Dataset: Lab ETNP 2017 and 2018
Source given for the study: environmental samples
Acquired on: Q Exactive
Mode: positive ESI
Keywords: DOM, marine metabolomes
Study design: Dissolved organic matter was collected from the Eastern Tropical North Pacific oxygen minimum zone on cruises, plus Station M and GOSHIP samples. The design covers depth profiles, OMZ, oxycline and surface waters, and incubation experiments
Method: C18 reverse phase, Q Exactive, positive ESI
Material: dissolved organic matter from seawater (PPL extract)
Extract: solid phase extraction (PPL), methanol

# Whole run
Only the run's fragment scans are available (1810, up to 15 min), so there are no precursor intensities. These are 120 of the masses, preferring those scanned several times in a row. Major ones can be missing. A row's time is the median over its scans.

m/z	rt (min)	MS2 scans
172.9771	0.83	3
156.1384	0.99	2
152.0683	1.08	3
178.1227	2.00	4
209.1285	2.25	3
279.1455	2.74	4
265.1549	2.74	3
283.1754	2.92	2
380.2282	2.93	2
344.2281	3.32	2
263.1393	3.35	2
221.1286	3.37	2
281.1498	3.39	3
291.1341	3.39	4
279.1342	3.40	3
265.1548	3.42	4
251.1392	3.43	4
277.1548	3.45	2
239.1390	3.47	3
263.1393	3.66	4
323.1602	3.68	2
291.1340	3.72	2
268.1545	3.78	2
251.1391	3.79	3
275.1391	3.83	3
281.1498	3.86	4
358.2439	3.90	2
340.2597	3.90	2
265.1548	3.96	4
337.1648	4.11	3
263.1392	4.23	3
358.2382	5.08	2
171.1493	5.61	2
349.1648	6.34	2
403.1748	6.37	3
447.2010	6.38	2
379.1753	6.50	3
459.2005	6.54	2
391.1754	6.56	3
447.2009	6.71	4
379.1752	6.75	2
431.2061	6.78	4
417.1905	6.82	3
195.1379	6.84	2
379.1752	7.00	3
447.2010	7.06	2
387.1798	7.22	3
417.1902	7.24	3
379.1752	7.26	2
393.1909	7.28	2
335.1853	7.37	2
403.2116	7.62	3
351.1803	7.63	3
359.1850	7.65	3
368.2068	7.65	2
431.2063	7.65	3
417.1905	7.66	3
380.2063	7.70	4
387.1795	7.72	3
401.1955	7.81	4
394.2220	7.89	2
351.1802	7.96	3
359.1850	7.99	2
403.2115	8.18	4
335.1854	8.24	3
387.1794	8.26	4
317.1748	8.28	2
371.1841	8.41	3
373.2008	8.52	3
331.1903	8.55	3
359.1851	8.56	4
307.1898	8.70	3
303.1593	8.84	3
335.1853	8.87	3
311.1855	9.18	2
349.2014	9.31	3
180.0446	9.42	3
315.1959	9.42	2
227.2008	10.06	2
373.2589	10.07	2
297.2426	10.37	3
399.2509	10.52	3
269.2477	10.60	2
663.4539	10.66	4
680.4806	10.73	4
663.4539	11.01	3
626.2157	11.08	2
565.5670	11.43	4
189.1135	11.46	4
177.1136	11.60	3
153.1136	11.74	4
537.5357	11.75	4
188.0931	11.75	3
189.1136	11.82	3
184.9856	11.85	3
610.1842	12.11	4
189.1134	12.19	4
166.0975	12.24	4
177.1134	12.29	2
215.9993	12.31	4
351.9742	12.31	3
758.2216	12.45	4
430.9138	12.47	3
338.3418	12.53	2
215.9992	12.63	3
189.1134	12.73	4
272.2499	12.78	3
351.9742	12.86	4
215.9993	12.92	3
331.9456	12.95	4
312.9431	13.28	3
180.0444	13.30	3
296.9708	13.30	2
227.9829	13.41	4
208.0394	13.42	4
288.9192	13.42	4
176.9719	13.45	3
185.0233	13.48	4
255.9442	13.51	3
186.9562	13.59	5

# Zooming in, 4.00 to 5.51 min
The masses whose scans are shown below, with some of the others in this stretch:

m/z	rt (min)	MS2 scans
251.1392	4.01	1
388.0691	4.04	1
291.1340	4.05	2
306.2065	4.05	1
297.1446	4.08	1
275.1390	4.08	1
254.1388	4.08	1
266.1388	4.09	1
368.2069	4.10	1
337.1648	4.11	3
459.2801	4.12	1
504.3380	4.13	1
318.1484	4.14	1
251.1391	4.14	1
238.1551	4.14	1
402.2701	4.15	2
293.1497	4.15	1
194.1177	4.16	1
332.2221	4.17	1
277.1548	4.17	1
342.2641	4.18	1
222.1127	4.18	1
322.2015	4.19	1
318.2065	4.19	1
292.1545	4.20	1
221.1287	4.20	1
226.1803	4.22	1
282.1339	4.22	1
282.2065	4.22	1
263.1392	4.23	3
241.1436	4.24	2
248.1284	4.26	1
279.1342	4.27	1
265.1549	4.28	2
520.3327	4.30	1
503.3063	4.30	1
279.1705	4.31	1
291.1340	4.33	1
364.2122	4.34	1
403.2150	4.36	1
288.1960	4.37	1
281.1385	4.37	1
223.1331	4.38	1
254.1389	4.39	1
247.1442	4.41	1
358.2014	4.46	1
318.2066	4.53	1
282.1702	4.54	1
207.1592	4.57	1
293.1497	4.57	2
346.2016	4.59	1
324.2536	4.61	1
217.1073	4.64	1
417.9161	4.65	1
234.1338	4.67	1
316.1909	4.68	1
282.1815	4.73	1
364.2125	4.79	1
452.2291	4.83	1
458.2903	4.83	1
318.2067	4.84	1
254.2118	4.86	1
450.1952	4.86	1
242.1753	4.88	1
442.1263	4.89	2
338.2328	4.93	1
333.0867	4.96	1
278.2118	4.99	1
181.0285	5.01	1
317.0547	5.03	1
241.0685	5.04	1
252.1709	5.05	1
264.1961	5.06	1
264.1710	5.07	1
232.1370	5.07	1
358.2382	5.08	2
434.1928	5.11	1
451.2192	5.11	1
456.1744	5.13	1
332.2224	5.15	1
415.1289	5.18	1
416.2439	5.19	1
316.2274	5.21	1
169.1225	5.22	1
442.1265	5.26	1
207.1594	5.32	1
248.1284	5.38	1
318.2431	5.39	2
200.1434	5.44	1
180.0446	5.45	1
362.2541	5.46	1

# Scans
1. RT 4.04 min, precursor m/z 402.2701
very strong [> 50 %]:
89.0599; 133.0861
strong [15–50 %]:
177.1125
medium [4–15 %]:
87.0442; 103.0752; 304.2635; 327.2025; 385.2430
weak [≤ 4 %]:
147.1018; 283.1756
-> Likely formula C17H36O9 ([M+NH4]+, ion C17H40NO9+). Confidence 0.96.
Assigned peaks:
87.0442: C4H7O2+
89.0599: C4H9O2+
103.0752: C5H11O2+
133.0861: C6H13O3+
177.1125: C8H17O4+
327.2025: C14H31O8+ (loss of C3H9NO)
385.2430: C17H37O9+ (loss of NH3)

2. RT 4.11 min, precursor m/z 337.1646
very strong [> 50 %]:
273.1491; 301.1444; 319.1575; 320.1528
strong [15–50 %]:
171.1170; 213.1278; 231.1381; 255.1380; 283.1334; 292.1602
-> Losses from the precursor: 2 H2O to 301.1444, 3 H2O to 283.1334, CH2O2 + H2O to 273.1491. By mass alone: 171.1170 C13H15+. No formula scored well. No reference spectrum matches.

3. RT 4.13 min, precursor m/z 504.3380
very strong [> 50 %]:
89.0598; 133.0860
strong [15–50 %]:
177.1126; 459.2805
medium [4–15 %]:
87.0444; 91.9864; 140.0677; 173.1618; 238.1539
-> Tentatively CCOCCOCCOCCOCCOCCOCCOCCOCCOCCOCCO (C22H46O11, [M+NH4]+). Confidence 0.63. Class: Organooxygen compounds.
Assigned peaks:
87.0444: C4H7O2+
89.0598: C4H9O2+
133.0860: C6H13O3+
177.1126: C8H17O4+
459.2805: C20H43O11+ (loss of C2H7N)
Structure candidates for C22H46O11 [M+NH4]+, most likely first:
CCOCCOCCOCCOCCOCCOCCOCCOCCOCCOCCO: 0.63
OCCOCCOCCOCCOCCCCOCCOCCOCCOCCOCCO: 0.03
none of these: 0.34

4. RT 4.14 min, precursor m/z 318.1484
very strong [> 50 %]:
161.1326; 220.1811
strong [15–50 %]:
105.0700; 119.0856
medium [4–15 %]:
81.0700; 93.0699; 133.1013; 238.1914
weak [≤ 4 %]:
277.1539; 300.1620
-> By mass alone: 161.1326 C12H17+, 133.1013 C10H13+, 119.0856 C9H11+, 105.0700 C8H9+, 93.0699 C7H9+, 81.0700 C6H9+. Ranked ion formulas (unconfirmed): C13H24N3O4S+ 0.35. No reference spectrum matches.

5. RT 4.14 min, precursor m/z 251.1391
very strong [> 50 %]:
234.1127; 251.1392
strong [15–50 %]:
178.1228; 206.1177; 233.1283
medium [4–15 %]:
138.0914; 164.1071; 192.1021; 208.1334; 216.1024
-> Composition C13H19N2O3+; not identified further. Confidence 1.00.
Assigned peaks:
138.0914: C8H12NO+ (loss of C5H7NO2)
164.1071: C10H14NO+ (loss of C3H5NO2)
178.1228: C11H16NO+ (loss of C2H3NO2)
192.1021: C11H14NO2+ (loss of C2H5NO)
206.1177: C12H16NO2+ (loss of CH3NO)
208.1334: C12H18NO2+ (loss of HNCO)
216.1024: C13H14NO2+ (loss of H2O + NH3)
233.1283: C13H17N2O2+ (loss of H2O)
234.1127: C13H16NO3+ (loss of NH3)
251.1392: C13H19N2O3+ precursor

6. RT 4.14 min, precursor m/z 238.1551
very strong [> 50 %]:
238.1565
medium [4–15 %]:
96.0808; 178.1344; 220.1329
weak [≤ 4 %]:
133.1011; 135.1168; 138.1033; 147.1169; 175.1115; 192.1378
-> Tentative composition C12H20N3O2+. Confidence 0.79.
Assigned peaks:
96.0808: C6H10N+ (loss of C6H10N2O2)
133.1011: C10H13+ (loss of C2H7N3O2)
135.1168: C10H15+ (loss of C2H5N3O2)
138.1033: C7H12N3+ (loss of C5H8O2)
147.1169: C11H15+ (loss of CH5N3O2)
178.1344: C10H16N3+ (loss of C2H4O2)
238.1565: C12H20N3O2+ precursor

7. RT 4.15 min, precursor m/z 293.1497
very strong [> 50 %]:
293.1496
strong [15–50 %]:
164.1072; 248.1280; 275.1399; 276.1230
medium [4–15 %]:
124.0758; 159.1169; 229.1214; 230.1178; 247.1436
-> Likely formula C15H20N2O4 ([M+H]+, ion C15H21N2O4+). Confidence 0.74.
Assigned peaks:
124.0758: C7H10NO+ (loss of C8H11NO3)
159.1169: C12H15+ (loss of C3H6N2O4)
164.1072: C10H14NO+ (loss of C5H7NO3)
230.1178: C14H16NO2+ (loss of CH5NO2)
247.1436: C14H19N2O2+ (loss of CH2O2)
248.1280: C14H18NO3+ (loss of CH3NO)
275.1399: C15H19N2O3+ (loss of H2O)
276.1230: C15H18NO4+ (loss of NH3)
293.1496: C15H21N2O4+ precursor
Structure candidates for C15H20N2O4 [M+H]+, most likely first:
Bripiodionen, CC(C)C1OC(=C2C(=O)C(CC(N)=O)N=C2O)C=CC1C: 0.17
Epiderstatin, CC1CC(C)C(O)=NC1=CC(=O)CC1CC(=O)N=C(O)C1: 0.09
none of these: 0.74

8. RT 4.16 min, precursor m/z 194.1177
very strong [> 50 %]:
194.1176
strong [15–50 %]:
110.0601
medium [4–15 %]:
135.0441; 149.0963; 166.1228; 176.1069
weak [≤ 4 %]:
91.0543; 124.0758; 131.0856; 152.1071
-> Likely formula C11H15NO2 ([M+H]+, ion C11H16NO2+). Confidence 0.85.
Assigned peaks:
91.0543: C7H7+ (loss of C4H9NO2)
110.0601: C6H8NO+ (loss of C5H8O)
124.0758: C7H10NO+ (loss of C4H6O)
131.0856: C10H11+ (loss of CH5NO2)
135.0441: C8H7O2+ (loss of C3H9N)
149.0963: C10H13O+ (loss of CH3NO)
152.1071: C9H14NO+ (loss of C2H2O)
166.1228: C10H16NO+ (loss of CO)
176.1069: C11H14NO+ (loss of H2O)
194.1176: C11H16NO2+ precursor

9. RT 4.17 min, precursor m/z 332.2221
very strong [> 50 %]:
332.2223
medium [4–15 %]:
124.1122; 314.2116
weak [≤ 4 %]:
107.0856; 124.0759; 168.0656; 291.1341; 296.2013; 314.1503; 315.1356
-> Composition C20H30NO3+; not identified further. Confidence 0.99.
Assigned peaks:
107.0856: C8H11+
124.0759: C7H10NO+
124.1122: C8H14N+
168.0656: C8H10NO3+ (loss of C12H20)
296.2013: C20H26NO+ (loss of 2 H2O)
314.2116: C20H28NO2+ (loss of H2O)
332.2223: C20H30NO3+ precursor

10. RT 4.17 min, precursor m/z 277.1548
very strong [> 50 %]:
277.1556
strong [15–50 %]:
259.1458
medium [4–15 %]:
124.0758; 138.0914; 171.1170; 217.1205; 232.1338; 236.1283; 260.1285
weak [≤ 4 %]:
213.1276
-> Composition C15H21N2O3+; not identified further. Confidence 0.99.
Assigned peaks:
124.0758: C7H10NO+ (loss of C8H11NO2)
138.0914: C8H12NO+ (loss of C7H9NO2)
171.1170: C13H15+ (loss of C2H6N2O3)
232.1338: C14H18NO2+ (loss of CH3NO)
236.1283: C13H18NO3+ (loss of C2H3N)
260.1285: C15H18NO3+ (loss of NH3)
277.1556: C15H21N2O3+ precursor

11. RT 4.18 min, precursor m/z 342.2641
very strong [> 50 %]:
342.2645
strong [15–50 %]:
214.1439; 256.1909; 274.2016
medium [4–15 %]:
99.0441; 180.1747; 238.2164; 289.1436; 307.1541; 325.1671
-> Tentative composition C19H36NO4+. Confidence 0.72.
Assigned peaks:
99.0441: C5H7O2+
180.1747: C12H22N+ (loss of C7H14O4)
214.1439: C11H20NO3+ (loss of C8H16O)
238.2164: C15H28NO+ (loss of C4H8O3)
256.1909: C14H26NO3+ (loss of C5H10O)
274.2016: C14H28NO4+ (loss of C5H8)
342.2645: C19H36NO4+ precursor

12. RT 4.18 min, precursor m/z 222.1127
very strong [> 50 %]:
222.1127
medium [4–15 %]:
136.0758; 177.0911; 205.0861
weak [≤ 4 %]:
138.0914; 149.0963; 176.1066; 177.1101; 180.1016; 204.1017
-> Composition C12H16NO3+; not identified further. Confidence 0.96.
Assigned peaks:
136.0758: C8H10NO+ (loss of C4H6O2)
138.0914: C8H12NO+ (loss of C4H4O2)
149.0963: C10H13O+ (loss of C2H3NO2)
176.1066: C11H14NO+ (loss of CH2O2)
177.0911: C11H13O2+ (loss of CH3NO)
180.1016: C10H14NO2+ (loss of C2H2O)
204.1017: C12H14NO2+ (loss of H2O)
205.0861: C12H13O3+ (loss of NH3)
222.1127: C12H16NO3+ precursor

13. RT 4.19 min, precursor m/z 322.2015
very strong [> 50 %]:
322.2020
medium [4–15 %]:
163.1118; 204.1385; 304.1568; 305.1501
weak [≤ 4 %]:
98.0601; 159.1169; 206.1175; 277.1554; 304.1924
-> Tentative composition C18H28NO4+. Confidence 0.66.
Assigned peaks:
98.0601: C5H8NO+
159.1169: C12H15+ (loss of C6H13NO4)
163.1118: C11H15O+ (loss of C7H13NO3)
204.1385: C13H18NO+ (loss of C5H10O3)
206.1175: C12H16NO2+ (loss of C6H12O2)
304.1924: C18H26NO3+ (loss of H2O)
322.2020: C18H28NO4+ precursor

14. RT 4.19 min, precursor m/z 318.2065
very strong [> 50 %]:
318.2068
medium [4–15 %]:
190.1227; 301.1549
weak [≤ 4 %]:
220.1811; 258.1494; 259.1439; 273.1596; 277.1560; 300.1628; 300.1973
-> Tentative composition C19H28NO3+.

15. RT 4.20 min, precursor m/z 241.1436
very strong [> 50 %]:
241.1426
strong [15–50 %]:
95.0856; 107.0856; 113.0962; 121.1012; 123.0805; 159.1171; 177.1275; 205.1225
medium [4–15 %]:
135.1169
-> Likely formula C13H20O4 ([M+H]+, ion C13H21O4+). Confidence 0.83.
Assigned peaks:
95.0856: C7H11+ (loss of C6H10O4)
107.0856: C8H11+ (loss of C5H10O4)
113.0962: C7H13O+ (loss of C6H8O3)
121.1012: C9H13+ (loss of C4H8O4)
123.0805: C8H11O+ (loss of C5H10O3)
135.1169: C10H15+ (loss of C3H6O4)
159.1171: C12H15+
177.1275: C12H17O+ (loss of CH2O2 + H2O)
205.1225: C13H17O2+ (loss of 2 H2O)
241.1426: C13H21O4+ precursor

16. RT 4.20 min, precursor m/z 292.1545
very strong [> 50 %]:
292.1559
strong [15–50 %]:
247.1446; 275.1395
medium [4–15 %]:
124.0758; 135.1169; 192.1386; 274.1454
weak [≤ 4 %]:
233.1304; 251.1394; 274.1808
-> Likely formula C16H21NO4 ([M+H]+, ion C16H22NO4+).

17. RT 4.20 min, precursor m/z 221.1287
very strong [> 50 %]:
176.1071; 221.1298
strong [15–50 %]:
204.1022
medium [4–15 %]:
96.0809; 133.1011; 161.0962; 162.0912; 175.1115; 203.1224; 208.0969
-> Composition C12H17N2O2+; not identified further. Confidence 0.97.
Assigned peaks:
96.0809: C6H10N+ (loss of C6H7NO2)
133.1011: C10H13+ (loss of C2H4N2O2)
161.0962: C11H13O+ (loss of CH4N2O)
162.0912: C10H12NO+ (loss of C2H5NO)
176.1071: C11H14NO+ (loss of CH3NO)
204.1022: C12H14NO2+ (loss of NH3)
221.1298: C12H17N2O2+ precursor

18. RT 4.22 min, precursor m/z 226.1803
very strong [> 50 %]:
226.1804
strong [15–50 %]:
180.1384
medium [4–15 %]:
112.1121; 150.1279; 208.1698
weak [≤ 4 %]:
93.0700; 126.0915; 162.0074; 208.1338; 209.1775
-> Likely formula C13H23NO2 ([M+H]+, ion C13H24NO2+). Confidence 0.95.
Assigned peaks:
93.0700: C7H9+ (loss of C6H15NO2)
112.1121: C7H14N+ (loss of C6H10O2)
126.0915: C7H12NO+ (loss of C6H12O)
150.1279: C10H16N+ (loss of C3H8O2)
180.1384: C11H18NO+ (loss of C2H6O)
208.1698: C13H22NO+ (loss of H2O)
226.1804: C13H24NO2+ precursor

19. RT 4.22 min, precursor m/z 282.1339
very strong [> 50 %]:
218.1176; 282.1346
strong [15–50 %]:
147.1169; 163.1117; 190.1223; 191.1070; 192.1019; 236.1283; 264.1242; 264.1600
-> Composition C14H20NO5+; not identified further. Confidence 0.99.
Assigned peaks:
147.1169: C11H15+ (loss of C3H5NO5)
163.1117: C11H15O+ (loss of C3H5NO4)
190.1223: C12H16NO+ (loss of C2H4O4)
191.1070: C12H15O2+ (loss of C2H5NO3)
192.1019: C11H14NO2+ (loss of C3H6O3)
218.1176: C13H16NO2+ (loss of CH2O2 + H2O)
236.1283: C13H18NO3+ (loss of CH2O2)
264.1242: C14H18NO4+ (loss of H2O)
282.1346: C14H20NO5+ precursor

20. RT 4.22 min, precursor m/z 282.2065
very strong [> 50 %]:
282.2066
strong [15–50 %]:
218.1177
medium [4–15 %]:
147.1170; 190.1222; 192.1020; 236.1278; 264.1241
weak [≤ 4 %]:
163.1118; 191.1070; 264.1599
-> Tentative composition C16H28NO3+. This scan alone may not settle the call.

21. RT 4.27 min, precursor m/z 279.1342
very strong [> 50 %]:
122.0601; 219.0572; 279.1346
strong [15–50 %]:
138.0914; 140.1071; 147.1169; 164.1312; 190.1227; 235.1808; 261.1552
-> Tentative composition C14H19N2O4+. This scan alone may not settle the call. Confidence 0.84.
Assigned peaks:
122.0601: C7H8NO+ (loss of C7H11NO3)
138.0914: C8H12NO+ (loss of C6H7NO3)
140.1071: C8H14NO+ (loss of C6H5NO3)
147.1169: C11H15+ (loss of C3H4N2O4)
164.1312: C10H16N2+•
190.1227: C12H16NO+ (loss of C2H3NO3)
279.1346: C14H19N2O4+ precursor

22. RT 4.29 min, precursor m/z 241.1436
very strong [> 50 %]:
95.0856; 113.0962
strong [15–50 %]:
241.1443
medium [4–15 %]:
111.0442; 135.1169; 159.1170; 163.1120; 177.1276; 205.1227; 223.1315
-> Likely formula C13H20O4 ([M+H]+, ion C13H21O4+). Confidence 0.84.
Assigned peaks:
95.0856: C7H11+ (loss of C6H10O4)
111.0442: C6H7O2+ (loss of C7H14O2)
113.0962: C7H13O+ (loss of C6H8O3)
135.1169: C10H15+ (loss of C3H6O4)
159.1170: C12H15+
163.1120: C11H15O+ (loss of C2H6O3)
177.1276: C12H17O+ (loss of CH2O2 + H2O)
205.1227: C13H17O2+ (loss of 2 H2O)
241.1443: C13H21O4+ precursor

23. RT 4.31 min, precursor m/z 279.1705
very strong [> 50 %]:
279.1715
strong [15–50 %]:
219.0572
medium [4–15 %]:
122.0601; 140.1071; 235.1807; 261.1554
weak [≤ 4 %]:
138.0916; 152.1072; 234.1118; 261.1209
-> Composition C15H23N2O3+; not identified further. Confidence 0.98. Class: Carboxylic acids and derivatives. This scan alone may not settle the call.
Assigned peaks:
122.0601: C7H8NO+ (loss of C8H15NO2)
138.0916: C8H12NO+ (loss of C7H11NO2)
140.1071: C8H14NO+ (loss of C7H9NO2)
152.1072: C9H14NO+ (loss of C6H9NO2)
234.1118: C13H16NO3+ (loss of C2H7N)
235.1807: C14H23N2O+ (loss of CO2)
279.1715: C15H23N2O3+ precursor

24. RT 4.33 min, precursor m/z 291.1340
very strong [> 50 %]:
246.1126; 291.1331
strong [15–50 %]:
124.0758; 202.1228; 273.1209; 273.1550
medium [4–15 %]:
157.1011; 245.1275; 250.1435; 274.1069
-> Composition C15H19N2O4+; not identified further. Confidence 0.95.
Assigned peaks:
124.0758: C7H10NO+ (loss of C8H9NO3)
157.1011: C12H13+ (loss of C3H6N2O4)
202.1228: C13H16NO+ (loss of C2H3NO3)
245.1275: C14H17N2O2+ (loss of CH2O2)
246.1126: C14H16NO3+ (loss of CH3NO)
274.1069: C15H16NO4+ (loss of NH3)
291.1331: C15H19N2O4+ precursor

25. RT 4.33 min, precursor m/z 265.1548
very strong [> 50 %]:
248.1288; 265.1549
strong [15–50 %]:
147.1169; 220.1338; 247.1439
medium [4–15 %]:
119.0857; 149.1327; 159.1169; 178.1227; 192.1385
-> Composition C14H21N2O3+; not identified further. Confidence 0.98.
Assigned peaks:
119.0857: C9H11+ (loss of C5H10N2O3)
147.1169: C11H15+ (loss of C3H6N2O3)
149.1327: C11H17+ (loss of C3H4N2O3)
159.1169: C12H15+ (loss of C2H6N2O3)
178.1227: C11H16NO+ (loss of C3H5NO2)
192.1385: C12H18NO+ (loss of C2H3NO2)
220.1338: C13H18NO2+ (loss of CH3NO)
247.1439: C14H19N2O2+ (loss of H2O)
248.1288: C14H18NO3+ (loss of NH3)
265.1549: C14H21N2O3+ precursor

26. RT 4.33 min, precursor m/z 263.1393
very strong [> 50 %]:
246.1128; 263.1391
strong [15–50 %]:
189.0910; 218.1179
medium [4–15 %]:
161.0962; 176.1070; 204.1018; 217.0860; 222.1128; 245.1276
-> Composition C14H19N2O3+; not identified further. Confidence 0.98.
Assigned peaks:
161.0962: C11H13O+ (loss of C3H6N2O2)
176.1070: C11H14NO+ (loss of C3H5NO2)
189.0910: C12H13O2+ (loss of C2H6N2O)
204.1018: C12H14NO2+ (loss of C2H5NO)
217.0860: C13H13O3+ (loss of CH6N2)
218.1179: C13H16NO2+ (loss of CH3NO)
222.1128: C12H16NO3+ (loss of C2H3N)
245.1276: C14H17N2O2+ (loss of H2O)
246.1128: C14H16NO3+ (loss of NH3)
263.1391: C14H19N2O3+ precursor

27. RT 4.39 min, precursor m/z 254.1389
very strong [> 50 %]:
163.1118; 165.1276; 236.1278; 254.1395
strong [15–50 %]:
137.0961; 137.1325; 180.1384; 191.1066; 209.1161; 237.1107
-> Composition C13H20NO4+; not identified further. Confidence 0.99.
Assigned peaks:
137.0961: C9H13O+ (loss of C4H7NO3)
137.1325: C10H17+ (loss of C3H3NO4)
163.1118: C11H15O+ (loss of C2H5NO3)
165.1276: C11H17O+ (loss of C2H3NO3)
180.1384: C11H18NO+ (loss of C2H2O3)
191.1066: C12H15O2+ (loss of CH5NO2)
236.1278: C13H18NO3+ (loss of H2O)
254.1395: C13H20NO4+ precursor

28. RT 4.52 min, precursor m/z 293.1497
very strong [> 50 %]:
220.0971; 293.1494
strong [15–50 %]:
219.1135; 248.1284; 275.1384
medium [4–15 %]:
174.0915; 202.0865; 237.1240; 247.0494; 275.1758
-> Likely formula C15H20N2O4 ([M+H]+, ion C15H21N2O4+). Confidence 0.79.
Assigned peaks:
174.0915: C11H12NO+ (loss of C4H9NO3)
202.0865: C12H12NO2+ (loss of C3H9NO2)
219.1135: C12H15N2O2+ (loss of C3H6O2)
220.0971: C12H14NO3+ (loss of C3H7NO)
237.1240: C12H17N2O3+ (loss of C3H4O)
248.1284: C14H18NO3+ (loss of CH3NO)
275.1384: C15H19N2O3+ (loss of H2O)
293.1494: C15H21N2O4+ precursor
Structure candidates for C15H20N2O4 [M+H]+, most likely first:
Epiderstatin, CC1CC(C)C(O)=NC1=CC(=O)CC1CC(=O)N=C(O)C1: 0.10
Bripiodionen, CC(C)C1OC(=C2C(=O)C(CC(N)=O)N=C2O)C=CC1C: 0.06
none of these: 0.84

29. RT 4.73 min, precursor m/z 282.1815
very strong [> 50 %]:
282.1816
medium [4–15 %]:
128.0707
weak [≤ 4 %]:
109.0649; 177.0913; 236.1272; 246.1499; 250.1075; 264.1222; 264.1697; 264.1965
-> Tentative composition C14H24N3O3+. Confidence 0.60.
Assigned peaks:
109.0649: C7H9O+ (loss of C7H15N3O2)
128.0707: C6H10NO2+ (loss of C8H14N2O)
177.0913: C11H13O2+ (loss of C3H11N3O)
264.1697: C14H22N3O2+ (loss of H2O)
282.1816: C14H24N3O3+ precursor

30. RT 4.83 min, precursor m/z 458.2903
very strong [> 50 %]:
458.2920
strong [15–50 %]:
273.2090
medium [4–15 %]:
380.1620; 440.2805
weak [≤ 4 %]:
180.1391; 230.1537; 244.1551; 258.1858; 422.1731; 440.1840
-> Tentative composition C27H40NO5+. Confidence 0.62.
Assigned peaks:
180.1391: C11H18NO+
230.1537: C15H20NO+
244.1551: C12H22NO4+
258.1858: C17H24NO+
273.2090: C18H27NO+•
440.2805: C27H38NO4+ (loss of H2O)
458.2920: C27H40NO5+ precursor

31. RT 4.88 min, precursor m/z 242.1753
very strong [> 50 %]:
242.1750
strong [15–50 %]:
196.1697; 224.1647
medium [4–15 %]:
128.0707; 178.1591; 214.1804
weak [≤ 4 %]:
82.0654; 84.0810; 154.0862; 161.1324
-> Likely formula C13H23NO3 ([M+H]+, ion C13H24NO3+). Confidence 0.75.
Assigned peaks:
82.0654: C5H8N+ (loss of C8H16O3)
84.0810: C5H10N+ (loss of C8H14O3)
128.0707: C6H10NO2+ (loss of C7H14O)
154.0862: C8H12NO2+ (loss of C5H12O)
161.1324: C12H17+
178.1591: C12H20N+ (loss of CH2O2 + H2O)
196.1697: C12H22NO+ (loss of CH2O2)
214.1804: C12H24NO2+ (loss of CO)
224.1647: C13H22NO2+ (loss of H2O)
242.1750: C13H24NO3+ precursor

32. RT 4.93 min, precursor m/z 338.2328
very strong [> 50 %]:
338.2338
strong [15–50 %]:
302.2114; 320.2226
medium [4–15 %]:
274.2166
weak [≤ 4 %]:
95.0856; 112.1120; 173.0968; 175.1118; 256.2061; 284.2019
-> Likely formula C19H31NO4 ([M+H]+, ion C19H32NO4+). Confidence 0.71.
Assigned peaks:
95.0856: C7H11+
112.1120: C7H14N+
173.0968: C12H13O+
175.1118: C12H15O+ (loss of C7H17NO3)
256.2061: C18H26N+
274.2166: C18H28NO+ (loss of CH2O2 + H2O)
284.2019: C19H26NO+ (loss of 3 H2O)
302.2114: C19H28NO2+ (loss of 2 H2O)
320.2226: C19H30NO3+ (loss of H2O)
338.2338: C19H32NO4+ precursor

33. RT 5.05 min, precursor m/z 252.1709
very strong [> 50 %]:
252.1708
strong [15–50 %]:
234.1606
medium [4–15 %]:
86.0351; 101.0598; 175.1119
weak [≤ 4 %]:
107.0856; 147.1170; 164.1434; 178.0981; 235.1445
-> Likely formula C13H21N3O2 ([M+H]+, ion C13H22N3O2+). Confidence 0.98.
Assigned peaks:
101.0598: C5H9O2+ (loss of C8H13N3)
107.0856: C8H11+ (loss of C5H11N3O2)
147.1170: C11H15+ (loss of C2H7N3O2)
164.1434: C11H18N+ (loss of C2H4N2O2)
175.1119: C12H15O+ (loss of CH7N3O)
178.0981: C9H12N3O+ (loss of C4H10O)
234.1606: C13H20N3O+ (loss of H2O)
235.1445: C13H19N2O2+ (loss of NH3)
252.1708: C13H22N3O2+ precursor

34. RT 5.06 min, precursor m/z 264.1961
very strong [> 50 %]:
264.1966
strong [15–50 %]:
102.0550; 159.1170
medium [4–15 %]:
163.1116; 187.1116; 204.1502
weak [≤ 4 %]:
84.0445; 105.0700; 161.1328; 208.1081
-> Composition C16H26NO2+; not identified further. Confidence 1.00.
Assigned peaks:
84.0445: C4H6NO+ (loss of C12H20O)
102.0550: C4H8NO2+ (loss of C12H18)
105.0700: C8H9+ (loss of C8H17NO2)
159.1170: C12H15+ (loss of C4H11NO2)
161.1328: C12H17+ (loss of C4H9NO2)
163.1116: C11H15O+ (loss of C5H11NO)
187.1116: C13H15O+
204.1502: C14H20O+•
264.1966: C16H26NO2+ precursor

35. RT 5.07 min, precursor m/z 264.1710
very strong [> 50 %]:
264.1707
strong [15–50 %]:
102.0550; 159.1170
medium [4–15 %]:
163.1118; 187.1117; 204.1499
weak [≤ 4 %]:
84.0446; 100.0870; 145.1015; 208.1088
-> Composition C14H22N3O2+; not identified further. Another ion of the same compound would help confirm this. Confidence 0.94.
Assigned peaks:
84.0446: C4H6NO+ (loss of C10H16N2O)
100.0870: C4H10N3+ (loss of C10H12O2)
102.0550: C4H8NO2+ (loss of C10H14N2)
145.1015: C11H13+ (loss of C3H9N3O2)
159.1170: C12H15+ (loss of C2H7N3O2)
163.1118: C11H15O+ (loss of C3H7N3O)
187.1117: C13H15O+ (loss of CH7N3O)
204.1499: C12H18N3+ (loss of C2H4O2)
208.1088: C10H14N3O2+ (loss of C4H8)
264.1707: C14H22N3O2+ precursor

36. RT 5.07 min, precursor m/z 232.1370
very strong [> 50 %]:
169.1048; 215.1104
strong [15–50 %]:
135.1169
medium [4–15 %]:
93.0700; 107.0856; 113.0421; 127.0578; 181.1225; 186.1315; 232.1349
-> Composition C11H22NO2S+; not identified further. Confidence 0.99.
Assigned peaks:
93.0700: C7H9+
107.0856: C8H11+
113.0421: C6H9S+ (loss of C5H13NO2)
127.0578: C7H11S+ (loss of C4H11NO2)
135.1169: C10H15+
169.1048: C10H17S+ (loss of CH5NO2)
181.1225: C11H17O2+
186.1315: C10H20NS+ (loss of CH2O2)
215.1104: C11H19O2S+ (loss of NH3)
232.1349: C11H22NO2S+ precursor

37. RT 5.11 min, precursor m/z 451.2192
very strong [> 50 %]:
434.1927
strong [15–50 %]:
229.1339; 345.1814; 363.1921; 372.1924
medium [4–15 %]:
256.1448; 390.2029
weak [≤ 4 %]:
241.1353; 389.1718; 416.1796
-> Tentative composition C21H31N4O7+. Confidence 0.55.
Assigned peaks:
229.1339: C14H17N2O+
256.1448: C15H18N3O+ (loss of C6H13NO6)
345.1814: C19H25N2O4+ (loss of C2H6N2O3)
363.1921: C19H27N2O5+ (loss of C2H4N2O2)
372.1924: C20H26N3O4+ (loss of CH5NO3)
390.2029: C20H28N3O5+ (loss of CH3NO2)
434.1927: C21H28N3O7+ (loss of NH3)

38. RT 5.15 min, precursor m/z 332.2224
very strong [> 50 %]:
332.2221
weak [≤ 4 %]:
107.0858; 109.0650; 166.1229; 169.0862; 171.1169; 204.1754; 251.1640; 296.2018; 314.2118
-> Composition C20H30NO3+; not identified further. Confidence 0.99.
Assigned peaks:
107.0858: C8H11+
109.0650: C7H9O+
166.1229: C10H16NO+ (loss of C10H14O2)
169.0862: C9H13O3+ (loss of C11H17N)
171.1169: C13H15+ (loss of C7H15NO3)
204.1754: C14H22N+ (loss of C6H8O3)
251.1640: C15H23O3+ (loss of C5H7N)
296.2018: C20H26NO+ (loss of 2 H2O)
314.2118: C20H28NO2+ (loss of H2O)
332.2221: C20H30NO3+ precursor

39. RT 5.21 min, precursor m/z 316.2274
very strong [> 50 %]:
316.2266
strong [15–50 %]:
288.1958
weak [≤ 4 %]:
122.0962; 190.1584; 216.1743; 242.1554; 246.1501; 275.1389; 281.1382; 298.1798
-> Composition C20H30NO2+; not identified further. Confidence 0.92.
Assigned peaks:
122.0962: C8H12N+ (loss of C12H18O2)
190.1584: C13H20N+ (loss of C7H10O2)
216.1743: C15H22N+ (loss of C5H8O2)
246.1501: C15H20NO2+ (loss of C5H10)
288.1958: C18H26NO2+ (loss of C2H4)
316.2266: C20H30NO2+ precursor
Structure candidates for C20H30NO2 [M]+, most likely first:
CC[N+]1(C)CCC(OC(=O)C(c2ccccc2)C2CCCC2)C1: 0.12
4,8-diethoxy-1,3-dimethyl-2-pentylcyclohepta[c]pyrrol-2-ium, CCCCC[n+]1c(C)c2c(OCC)cccc(OCC)c-2c1C: 0.04
none of these: 0.84

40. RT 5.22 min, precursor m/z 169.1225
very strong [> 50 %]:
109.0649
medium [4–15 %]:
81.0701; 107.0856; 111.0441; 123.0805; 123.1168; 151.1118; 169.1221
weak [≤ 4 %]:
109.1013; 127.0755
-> Composition C10H17O2+; not identified further. Confidence 1.00.
Assigned peaks:
81.0701: C6H9+ (loss of C4H8O2)
107.0856: C8H11+ (loss of C2H6O2)
109.0649: C7H9O+ (loss of C3H8O)
111.0441: C6H7O2+ (loss of C4H10)
123.0805: C8H11O+ (loss of C2H6O)
123.1168: C9H15+ (loss of CH2O2)
151.1118: C10H15O+ (loss of H2O)
169.1221: C10H17O2+ precursor

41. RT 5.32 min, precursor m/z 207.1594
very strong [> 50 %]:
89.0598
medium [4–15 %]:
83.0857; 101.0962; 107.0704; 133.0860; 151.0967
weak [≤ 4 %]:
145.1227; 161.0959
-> Best structure, with high confidence: Triethylene glycol monobutyl ether, CCCCOCCOCCOCCO (C10H22O4, [M+H]+). Confidence 0.98.
Assigned peaks:
83.0857: C6H11+
89.0598: C4H9O2+ from *CCOCCO
101.0962: C6H13O+ from *CCOCCCC
107.0704: C4H11O3+ from *OCCOCCO
133.0860: C6H13O3+ from *CCOCCOCCO
151.0967: C6H15O4+ from *OCCOCCOCCO
Structure candidates for C10H22O4 [M+H]+, most likely first:
Triethylene glycol monobutyl ether, CCCCOCCOCCOCCO: 0.98
none of these: 0.02

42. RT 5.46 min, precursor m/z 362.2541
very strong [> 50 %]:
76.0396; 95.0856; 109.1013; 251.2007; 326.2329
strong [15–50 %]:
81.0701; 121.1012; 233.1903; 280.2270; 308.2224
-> Likely formula C18H35NO6 ([M+H]+, ion C18H36NO6+). Confidence 0.99.
Assigned peaks:
76.0396: C2H6NO2+
81.0701: C6H9+
95.0856: C7H11+
109.1013: C8H13+
121.1012: C9H13+
233.1903: C16H25O+
251.2007: C16H27O2+
280.2270: C17H30NO2+
308.2224: C18H30NO3+ (loss of 3 H2O)
326.2329: C18H32NO4+ (loss of 2 H2O)
Structure candidates for C18H35NO6 [M+H]+, most likely first:
O=C(O)CNC(=O)CCCCCCCC(O)C(O)CCCCCCO (in silico): 0.16
none of these: 0.84

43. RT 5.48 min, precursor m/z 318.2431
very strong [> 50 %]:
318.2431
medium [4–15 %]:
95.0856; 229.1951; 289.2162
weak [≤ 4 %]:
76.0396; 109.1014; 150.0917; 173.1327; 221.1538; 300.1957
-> Composition C20H32NO2+; not identified further. Confidence 0.99.
Assigned peaks:
76.0396: C2H6NO2+
95.0856: C7H11+
109.1014: C8H13+
150.0917: C9H12NO+ (loss of C11H20O)
173.1327: C13H17+ (loss of C7H15NO2)
221.1538: C14H21O2+ (loss of C6H11N)
229.1951: C17H25+ (loss of C3H7NO2)
289.2162: C19H29O2+ (loss of CH3N)
318.2431: C20H32NO2+ precursor

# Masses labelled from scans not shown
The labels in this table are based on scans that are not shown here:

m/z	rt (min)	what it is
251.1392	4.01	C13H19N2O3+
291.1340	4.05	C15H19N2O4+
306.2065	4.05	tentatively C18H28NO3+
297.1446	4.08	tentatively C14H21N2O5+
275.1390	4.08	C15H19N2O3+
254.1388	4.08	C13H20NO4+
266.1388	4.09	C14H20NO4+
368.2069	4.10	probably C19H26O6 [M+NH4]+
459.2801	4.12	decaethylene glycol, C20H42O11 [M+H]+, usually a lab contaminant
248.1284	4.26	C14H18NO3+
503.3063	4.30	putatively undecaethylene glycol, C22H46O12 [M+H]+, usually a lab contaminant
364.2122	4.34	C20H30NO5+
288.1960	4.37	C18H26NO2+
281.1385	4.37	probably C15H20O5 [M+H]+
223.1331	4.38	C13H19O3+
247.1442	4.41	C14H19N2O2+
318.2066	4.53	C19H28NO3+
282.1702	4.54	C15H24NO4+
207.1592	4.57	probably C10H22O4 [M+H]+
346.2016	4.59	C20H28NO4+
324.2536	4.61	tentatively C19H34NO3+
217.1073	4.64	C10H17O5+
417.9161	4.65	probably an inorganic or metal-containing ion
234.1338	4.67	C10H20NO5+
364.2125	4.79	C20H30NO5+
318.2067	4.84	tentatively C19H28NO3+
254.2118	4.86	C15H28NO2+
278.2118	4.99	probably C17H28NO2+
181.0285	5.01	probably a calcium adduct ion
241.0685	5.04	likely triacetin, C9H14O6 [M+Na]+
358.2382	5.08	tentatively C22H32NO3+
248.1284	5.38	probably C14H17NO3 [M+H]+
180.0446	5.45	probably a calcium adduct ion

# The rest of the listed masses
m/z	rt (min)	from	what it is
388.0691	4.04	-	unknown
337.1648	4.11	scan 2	unknown
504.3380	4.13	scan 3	tentatively CCOCCOCCOCCOCCOCCOCCOCCOCCOCCOCCO, C22H46O11 [M+NH4]+, usually a lab contaminant
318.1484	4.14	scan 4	unknown
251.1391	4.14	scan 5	C13H19N2O3+
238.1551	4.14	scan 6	tentatively C12H20N3O2+
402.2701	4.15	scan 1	probably C17H36O9 [M+NH4]+
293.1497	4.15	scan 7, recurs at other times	probably C15H20N2O4 [M+H]+ (perhaps background, or a peak's tail)
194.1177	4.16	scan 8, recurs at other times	probably C11H15NO2 [M+H]+ (perhaps background, or a peak's tail)
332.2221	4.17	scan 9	C20H30NO3+
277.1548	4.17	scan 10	C15H21N2O3+
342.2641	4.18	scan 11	tentatively C19H36NO4+
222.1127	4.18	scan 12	C12H16NO3+
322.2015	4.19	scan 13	tentatively C18H28NO4+
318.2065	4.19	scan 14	tentatively C19H28NO3+
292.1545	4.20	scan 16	probably C16H21NO4 [M+H]+
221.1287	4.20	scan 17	C12H17N2O2+
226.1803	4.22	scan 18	probably C13H23NO2 [M+H]+
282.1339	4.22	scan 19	C14H20NO5+
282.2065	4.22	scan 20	tentatively C16H28NO3+
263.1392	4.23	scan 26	C14H19N2O3+
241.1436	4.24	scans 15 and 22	probably C13H20O4 [M+H]+
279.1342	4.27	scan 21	tentatively C14H19N2O4+
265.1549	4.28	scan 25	C14H21N2O3+
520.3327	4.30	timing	probably [M+NH4]+ of the molecule that gives 503.3063 (putatively undecaethylene glycol), usually a lab contaminant
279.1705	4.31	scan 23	probably C15H23N2O3+
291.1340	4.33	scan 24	C15H19N2O4+
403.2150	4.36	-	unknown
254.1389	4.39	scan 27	C13H20NO4+
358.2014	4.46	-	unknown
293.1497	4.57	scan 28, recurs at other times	probably C15H20N2O4 [M+H]+ (perhaps background, or a peak's tail)
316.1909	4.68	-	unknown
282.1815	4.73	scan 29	tentatively C14H24N3O3+
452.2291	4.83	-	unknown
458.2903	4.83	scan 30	tentatively C27H40NO5+
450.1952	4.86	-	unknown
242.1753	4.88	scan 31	probably C13H23NO3 [M+H]+
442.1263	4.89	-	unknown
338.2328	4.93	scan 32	probably C19H31NO4 [M+H]+
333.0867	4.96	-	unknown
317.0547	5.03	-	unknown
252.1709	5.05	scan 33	probably C13H21N3O2 [M+H]+
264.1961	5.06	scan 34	C16H26NO2+
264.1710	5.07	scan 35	probably C14H22N3O2+
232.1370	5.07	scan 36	C11H22NO2S+
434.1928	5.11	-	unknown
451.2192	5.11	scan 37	tentatively C21H31N4O7+
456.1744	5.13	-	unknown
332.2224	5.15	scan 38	C20H30NO3+
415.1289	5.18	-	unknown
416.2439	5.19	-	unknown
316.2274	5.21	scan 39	C20H30NO2+
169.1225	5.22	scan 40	C10H17O2+
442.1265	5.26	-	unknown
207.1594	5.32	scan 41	Triethylene glycol monobutyl ether, C10H22O4 [M+H]+, usually a lab contaminant
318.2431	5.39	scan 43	C20H32NO2+
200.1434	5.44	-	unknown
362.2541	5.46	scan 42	probably C18H35NO6 [M+H]+

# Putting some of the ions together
- At 4.30 min, 2 masses probably come from one molecule, putatively undecaethylene glycol (C22H46O12), usually a lab contaminant: 503.3063 [M+H]+ and 520.3327 [M+NH4]+.